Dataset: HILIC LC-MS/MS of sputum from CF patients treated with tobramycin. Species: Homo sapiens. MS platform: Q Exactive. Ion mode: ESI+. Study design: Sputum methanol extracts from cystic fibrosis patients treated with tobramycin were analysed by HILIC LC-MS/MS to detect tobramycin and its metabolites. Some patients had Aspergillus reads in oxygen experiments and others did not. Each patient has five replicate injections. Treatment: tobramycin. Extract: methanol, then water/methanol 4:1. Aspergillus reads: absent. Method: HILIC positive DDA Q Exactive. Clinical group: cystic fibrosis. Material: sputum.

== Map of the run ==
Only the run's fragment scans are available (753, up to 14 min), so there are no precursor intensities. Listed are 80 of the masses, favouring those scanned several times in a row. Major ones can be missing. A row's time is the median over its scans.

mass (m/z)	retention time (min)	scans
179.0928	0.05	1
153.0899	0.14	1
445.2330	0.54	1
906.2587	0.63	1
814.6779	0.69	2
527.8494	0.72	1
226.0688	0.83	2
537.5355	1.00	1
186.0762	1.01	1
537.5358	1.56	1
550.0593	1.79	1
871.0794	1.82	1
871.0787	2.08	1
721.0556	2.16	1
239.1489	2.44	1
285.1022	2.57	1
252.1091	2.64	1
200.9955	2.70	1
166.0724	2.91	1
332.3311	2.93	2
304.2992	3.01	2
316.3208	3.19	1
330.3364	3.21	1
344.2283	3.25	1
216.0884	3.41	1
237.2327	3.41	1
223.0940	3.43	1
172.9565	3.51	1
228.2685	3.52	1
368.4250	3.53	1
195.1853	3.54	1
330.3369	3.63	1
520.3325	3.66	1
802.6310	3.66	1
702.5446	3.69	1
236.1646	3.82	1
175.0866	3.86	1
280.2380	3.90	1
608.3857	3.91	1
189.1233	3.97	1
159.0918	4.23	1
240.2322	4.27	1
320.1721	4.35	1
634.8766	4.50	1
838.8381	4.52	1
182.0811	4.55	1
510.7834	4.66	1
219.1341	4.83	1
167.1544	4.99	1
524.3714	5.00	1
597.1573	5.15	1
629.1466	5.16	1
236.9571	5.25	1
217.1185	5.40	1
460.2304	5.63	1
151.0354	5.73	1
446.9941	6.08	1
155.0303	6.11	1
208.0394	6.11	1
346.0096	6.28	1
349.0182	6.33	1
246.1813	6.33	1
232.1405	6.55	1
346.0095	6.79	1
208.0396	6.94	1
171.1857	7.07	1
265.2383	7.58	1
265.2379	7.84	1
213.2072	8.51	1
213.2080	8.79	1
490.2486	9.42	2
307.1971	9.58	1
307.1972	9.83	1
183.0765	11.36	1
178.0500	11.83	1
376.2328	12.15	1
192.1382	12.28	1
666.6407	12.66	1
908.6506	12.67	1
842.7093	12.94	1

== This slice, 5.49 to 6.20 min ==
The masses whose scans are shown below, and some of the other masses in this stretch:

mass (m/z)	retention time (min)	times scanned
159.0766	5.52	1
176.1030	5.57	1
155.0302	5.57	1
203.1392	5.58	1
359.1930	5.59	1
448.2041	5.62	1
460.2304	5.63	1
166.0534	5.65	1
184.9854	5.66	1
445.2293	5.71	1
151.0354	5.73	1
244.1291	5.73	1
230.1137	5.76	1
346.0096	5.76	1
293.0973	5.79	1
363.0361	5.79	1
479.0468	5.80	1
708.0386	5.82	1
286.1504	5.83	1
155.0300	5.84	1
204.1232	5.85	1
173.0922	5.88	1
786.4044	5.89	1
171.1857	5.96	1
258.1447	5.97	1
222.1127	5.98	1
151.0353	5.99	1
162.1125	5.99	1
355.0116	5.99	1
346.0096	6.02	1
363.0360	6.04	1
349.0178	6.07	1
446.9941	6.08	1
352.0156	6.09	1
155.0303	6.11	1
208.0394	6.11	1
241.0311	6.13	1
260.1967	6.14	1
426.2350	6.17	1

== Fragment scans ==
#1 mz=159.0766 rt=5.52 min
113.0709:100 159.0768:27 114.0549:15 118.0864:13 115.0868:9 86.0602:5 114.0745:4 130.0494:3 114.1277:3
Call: The ion is C6H11N2O3+. Likely class: Carboxylic acids and derivatives.
Peak formulas, by exact mass:
- 86.0602 C4H8NO+
- 113.0709 C5H9N2O+
- 114.0549 C5H8NO2+
- 115.0868 C5H11N2O+
- 159.0768 C6H11N2O3+ precursor

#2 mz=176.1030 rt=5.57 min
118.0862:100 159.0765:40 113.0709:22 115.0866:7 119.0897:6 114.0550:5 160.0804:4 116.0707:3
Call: C6H13N3O3, [M+H]+: Citrulline or an isomer (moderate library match). NC(=O)NCCCC(N)C(=O)O. Belongs to Organic acids and derivatives / Carboxylic acids and derivatives.
Peak formulas, by exact mass:
- 113.0709 C5H9N2O+
- 114.0550 C5H8NO2+
- 115.0866 C5H11N2O+
- 116.0707 C5H10NO2+
- 118.0862 C5H12NO2+
- 159.0765 C6H11N2O3+

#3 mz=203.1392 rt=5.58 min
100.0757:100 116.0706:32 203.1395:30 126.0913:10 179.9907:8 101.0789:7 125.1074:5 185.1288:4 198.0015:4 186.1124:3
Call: The ion is C9H19N2O3+.
Peak formulas, by exact mass:
- 100.0757 C5H10NO+
- 116.0706 C5H10NO2+
- 125.1074 C7H13N2+
- 126.0913 C7H12NO+
- 185.1288 C9H17N2O2+
- 203.1395 C9H19N2O3+ precursor

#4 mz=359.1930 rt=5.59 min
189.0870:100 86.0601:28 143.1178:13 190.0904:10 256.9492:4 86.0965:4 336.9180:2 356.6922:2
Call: Ion C15H27N4O6+, likely [M+H]+ of C15H26N4O6; structure open. Likely class: Carboxylic acids and derivatives.
Ranked candidates for C15H26N4O6 [M+H]+:
- 10% CC(C)CC(NC(=O)CN)C(=O)N1CC(O)CC1C(=O)NCC(=O)O (in silico)
- 4% CCC(C)C(NC(=O)CN)C(=O)N1CC(O)CC1C(=O)NCC(=O)O (in silico)
- 86% not listed
Peak formulas, by exact mass:
- 86.0601 C4H8NO+
- 143.1178 C7H15N2O+
- 189.0870 C7H13N2O4+

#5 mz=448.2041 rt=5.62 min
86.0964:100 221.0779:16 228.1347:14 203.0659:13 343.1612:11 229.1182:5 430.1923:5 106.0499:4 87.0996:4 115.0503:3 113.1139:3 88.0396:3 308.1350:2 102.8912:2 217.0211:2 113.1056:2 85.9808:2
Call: Ion C17H30N5O9+, likely [M+H]+ of C17H29N5O9; structure open. Likely class: Polypeptides.
Ranked candidates for C17H29N5O9 [M+H]+:
- 5% CC(C)CC(N)C(=O)NC(CC(N)=O)C(=O)NC(CC(=O)O)C(=O)NC(CO)C(=O)O (in silico)
- 5% CC(C)CC(NC(=O)CNC(=O)CN)C(=O)NC(CC(=O)O)C(=O)NC(CO)C(=O)O (in silico)
- 90% not listed
Peak formulas, by exact mass:
- 86.0964 C5H12N+
- 203.0659 C7H11N2O5+
- 228.1347 C10H18N3O3+
- 229.1182 C10H17N2O4+
- 343.1612 C14H23N4O6+
- 430.1923 C17H28N5O8+

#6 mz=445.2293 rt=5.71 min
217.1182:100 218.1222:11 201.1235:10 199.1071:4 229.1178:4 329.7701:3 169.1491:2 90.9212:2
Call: Ion C19H33N4O8+, likely [M+H]+ of C19H32N4O8; structure open. Likely class: Polypeptides.
Ranked candidates for C19H32N4O8 [M+H]+:
- 7% CCC(C)C(NC(=O)C(N)CC(=O)O)C(=O)N1CCCC1C(=O)NC(C(=O)O)C(C)O (in silico)
- 5% CC(C)CC(NC(=O)C(N)CC(=O)O)C(=O)N1CCCC1C(=O)NC(C(=O)O)C(C)O (in silico)
- 3% CC(C)C(NC(=O)C(N)CCC(=O)O)C(=O)N1CCCC1C(=O)NC(C(=O)O)C(C)O (in silico)
- 85% not listed
Peak formulas, by exact mass:
- 201.1235 C9H17N2O3+
- 217.1182 C9H17N2O4+

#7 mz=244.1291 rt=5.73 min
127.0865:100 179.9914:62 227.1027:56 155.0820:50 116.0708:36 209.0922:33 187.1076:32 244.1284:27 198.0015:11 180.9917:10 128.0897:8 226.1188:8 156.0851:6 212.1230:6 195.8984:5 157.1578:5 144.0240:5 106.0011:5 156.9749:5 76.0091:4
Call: Ion C10H18N3O4+, likely [M+H]+ of C10H17N3O4; structure open.
Ranked candidates for C10H17N3O4 [M+H]+:
- 41% Gly-Pro-Ala, CC(NC(=O)C1CCCN1C(=O)CN)C(=O)O
- 59% not listed
Peak formulas, by exact mass:
- 116.0708 C5H10NO2+
- 127.0865 C6H11N2O+
- 155.0820 C7H11N2O2+
- 187.1076 C8H15N2O3+
- 209.0922 C10H13N2O3+
- 226.1188 C10H16N3O3+
- 227.1027 C10H15N2O4+
- 244.1284 C10H18N3O4+ precursor

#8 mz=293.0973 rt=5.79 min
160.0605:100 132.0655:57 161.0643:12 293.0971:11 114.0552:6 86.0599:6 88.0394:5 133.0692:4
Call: Level 2: EDTA | C10H16N2O8 | [M+H]+ | O=C(O)CN(CCN(CC(=O)O)CC(=O)O)CC(=O)O. Belongs to Carboxylic acids and derivatives.
Peak formulas, by exact mass:
- 86.0599 C4H8NO+
- 88.0394 C3H6NO2+
- 114.0552 C5H8NO2+
- 132.0655 C5H10NO3+
- 160.0605 C6H10NO4+ (*CCN(CC(=O)O)CC(=O)O)
- 293.0971 C10H17N2O8+ precursor

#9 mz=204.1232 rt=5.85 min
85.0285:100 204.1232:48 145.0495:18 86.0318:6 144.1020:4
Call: The ion is C9H18NO4+. Likely class: Carboxylic acids and derivatives.
Peak formulas, by exact mass:
- 85.0285 C4H5O2+
- 145.0495 C6H9O4+
- 204.1232 C9H18NO4+ precursor

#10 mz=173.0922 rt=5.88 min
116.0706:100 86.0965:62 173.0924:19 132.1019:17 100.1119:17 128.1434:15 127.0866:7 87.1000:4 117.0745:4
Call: [M+H]+ of C7H12N2O3: Glycyl-L-proline, NCC(=O)N1CCCC1C(=O)O, or an isomer much like it. Likely class: Carboxylic acids and derivatives.
Peak formulas, by exact mass:
- 86.0965 C5H12N+
- 116.0706 C5H10NO2+
- 127.0866 C6H11N2O+
- 173.0924 C7H13N2O3+ precursor

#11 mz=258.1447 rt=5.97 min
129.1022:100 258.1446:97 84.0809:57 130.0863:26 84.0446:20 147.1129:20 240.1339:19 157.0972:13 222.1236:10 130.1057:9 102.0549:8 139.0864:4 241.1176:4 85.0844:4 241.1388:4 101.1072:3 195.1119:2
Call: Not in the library, but it fragments like a known compound (NC(CCCCNC(=O)CCC(N)C(=O)O)C(=O)O) offset by -18.0106 = -H2O. That gives C11H20N3O4+. The formula is firmer than the structure.
Peak formulas, by exact mass:
- 84.0446 C4H6NO+
- 84.0809 C5H10N+
- 101.1072 C5H13N2+
- 102.0549 C4H8NO2+
- 129.1022 C6H13N2O+
- 130.0863 C6H12NO2+
- 147.1129 C6H15N2O2+
- 195.1119 C10H15N2O2+
- 240.1339 C11H18N3O3+
- 241.1176 C11H17N2O4+
- 258.1446 C11H20N3O4+ precursor

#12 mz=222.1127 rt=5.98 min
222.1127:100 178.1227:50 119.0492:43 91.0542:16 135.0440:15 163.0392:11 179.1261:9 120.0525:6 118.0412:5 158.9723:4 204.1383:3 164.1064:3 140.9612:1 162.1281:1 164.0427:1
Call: The ion is C12H16NO3+.
Peak formulas, by exact mass:
- 91.0542 C7H7+
- 119.0492 C8H7O+
- 135.0440 C8H7O2+
- 163.0392 C9H7O3+
- 164.1064 C10H14NO+
- 178.1227 C11H16NO+
- 222.1127 C12H16NO3+ precursor

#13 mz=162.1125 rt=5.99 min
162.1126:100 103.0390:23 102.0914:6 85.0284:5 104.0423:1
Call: The ion is C7H16NO3+. Likely class: Organonitrogen compounds.
Peak formulas, by exact mass:
- 85.0284 C4H5O2+
- 102.0914 C5H12NO+
- 103.0390 C4H7O3+
- 162.1126 C7H16NO3+ precursor

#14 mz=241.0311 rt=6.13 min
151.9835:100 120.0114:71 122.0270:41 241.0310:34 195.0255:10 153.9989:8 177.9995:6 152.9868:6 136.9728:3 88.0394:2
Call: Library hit: Cystine; C6H12N2O4S2; [M+H]+; NC(CSSCC(N)C(=O)O)C(=O)O. (Organic acids and derivatives / Carboxylic acids and derivatives).
Peak formulas, by exact mass:
- 88.0394 C3H6NO2+
- 120.0114 C3H6NO2S+
- 122.0270 C3H8NO2S+
- 136.9728 C3H5O2S2+
- 151.9835 C3H6NO2S2+
- 153.9989 C3H8NO2S2+
- 177.9995 C5H8NO2S2+
- 195.0255 C5H11N2O2S2+
- 241.0310 C6H13N2O4S2+ precursor

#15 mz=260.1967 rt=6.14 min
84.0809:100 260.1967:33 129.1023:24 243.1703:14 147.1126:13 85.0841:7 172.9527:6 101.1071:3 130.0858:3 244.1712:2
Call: H-Lys-Leu-OH, C12H25N3O3, [M+H]+, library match (level 2). SMILES CC(C)CC(NC(=O)C(N)CCCCN)C(=O)O No standard was run, so an isomer is possible. (Organic acids and derivatives > Carboxylic acids and derivatives).
Peak formulas, by exact mass:
- 84.0809 C5H10N+
- 101.1071 C5H13N2+
- 129.1023 C6H13N2O+
- 130.0858 C6H12NO2+
- 147.1126 C6H15N2O2+
- 243.1703 C12H23N2O3+
- 260.1967 C12H26N3O3+ precursor

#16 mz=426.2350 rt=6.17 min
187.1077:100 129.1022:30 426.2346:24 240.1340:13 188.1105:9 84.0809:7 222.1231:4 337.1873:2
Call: Ion C19H32N5O6+, likely [M+H]+ of C19H31N5O6; structure open.
Ranked candidates for C19H31N5O6 [M+H]+:
- 20% CC(NC(=O)C1CCCN1C(=O)C(CCCCN)NC(=O)C1CCC(=O)N1)C(=O)O (in silico)
- 80% not listed
Peak formulas, by exact mass:
- 84.0809 C5H10N+
- 129.1022 C6H13N2O+
- 187.1077 C8H15N2O3+
- 240.1340 C11H18N3O3+
- 426.2346 C19H32N5O6+ precursor

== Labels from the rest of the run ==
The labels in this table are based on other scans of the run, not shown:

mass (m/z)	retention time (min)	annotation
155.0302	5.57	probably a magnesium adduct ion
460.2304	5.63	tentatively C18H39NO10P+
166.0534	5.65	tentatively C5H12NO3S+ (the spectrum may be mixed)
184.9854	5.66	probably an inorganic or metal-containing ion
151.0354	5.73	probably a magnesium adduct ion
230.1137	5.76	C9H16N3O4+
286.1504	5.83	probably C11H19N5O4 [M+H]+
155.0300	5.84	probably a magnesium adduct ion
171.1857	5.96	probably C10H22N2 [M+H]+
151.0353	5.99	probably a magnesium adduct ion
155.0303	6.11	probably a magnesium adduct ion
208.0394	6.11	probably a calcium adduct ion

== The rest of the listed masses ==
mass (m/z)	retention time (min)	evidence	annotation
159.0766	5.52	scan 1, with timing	probably [M+H-NH3]+ of the molecule that gives 176.1030 (tentatively Citrulline or an isomer)
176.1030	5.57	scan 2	tentatively Citrulline or an isomer, C6H13N3O3 [M+H]+
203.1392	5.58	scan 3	C9H19N2O3+
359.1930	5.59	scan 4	probably C15H26N4O6 [M+H]+
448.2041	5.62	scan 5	probably C17H29N5O9 [M+H]+
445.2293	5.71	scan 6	probably C19H32N4O8 [M+H]+
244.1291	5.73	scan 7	probably C10H17N3O4 [M+H]+
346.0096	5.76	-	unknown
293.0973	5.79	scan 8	putatively EDTA, C10H16N2O8 [M+H]+, usually a lab contaminant
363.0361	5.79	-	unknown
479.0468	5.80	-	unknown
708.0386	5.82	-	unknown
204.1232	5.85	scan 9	C9H18NO4+
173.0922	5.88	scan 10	Glycyl-L-proline or an isomer, C7H12N2O3 [M+H]+
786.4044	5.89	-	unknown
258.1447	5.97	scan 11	C11H20N3O4+
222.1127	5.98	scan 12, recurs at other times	C12H16NO3+ (perhaps background, or a peak's tail)
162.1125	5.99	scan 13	C7H16NO3+
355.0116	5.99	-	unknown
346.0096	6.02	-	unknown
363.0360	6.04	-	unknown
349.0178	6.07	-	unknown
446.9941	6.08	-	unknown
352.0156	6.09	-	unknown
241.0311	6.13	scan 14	putatively Cystine, C6H12N2O4S2 [M+H]+
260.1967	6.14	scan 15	putatively H-Lys-Leu-OH or an isomer, C12H25N3O3 [M+H]+
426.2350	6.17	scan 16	probably C19H31N5O6 [M+H]+

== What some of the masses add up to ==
- At 5.57 min, 2 masses probably come from one molecule, tentatively Citrulline or an isomer (C6H13N3O3): 176.1030 [M+H]+ and 159.0766 [M+H-NH3]+.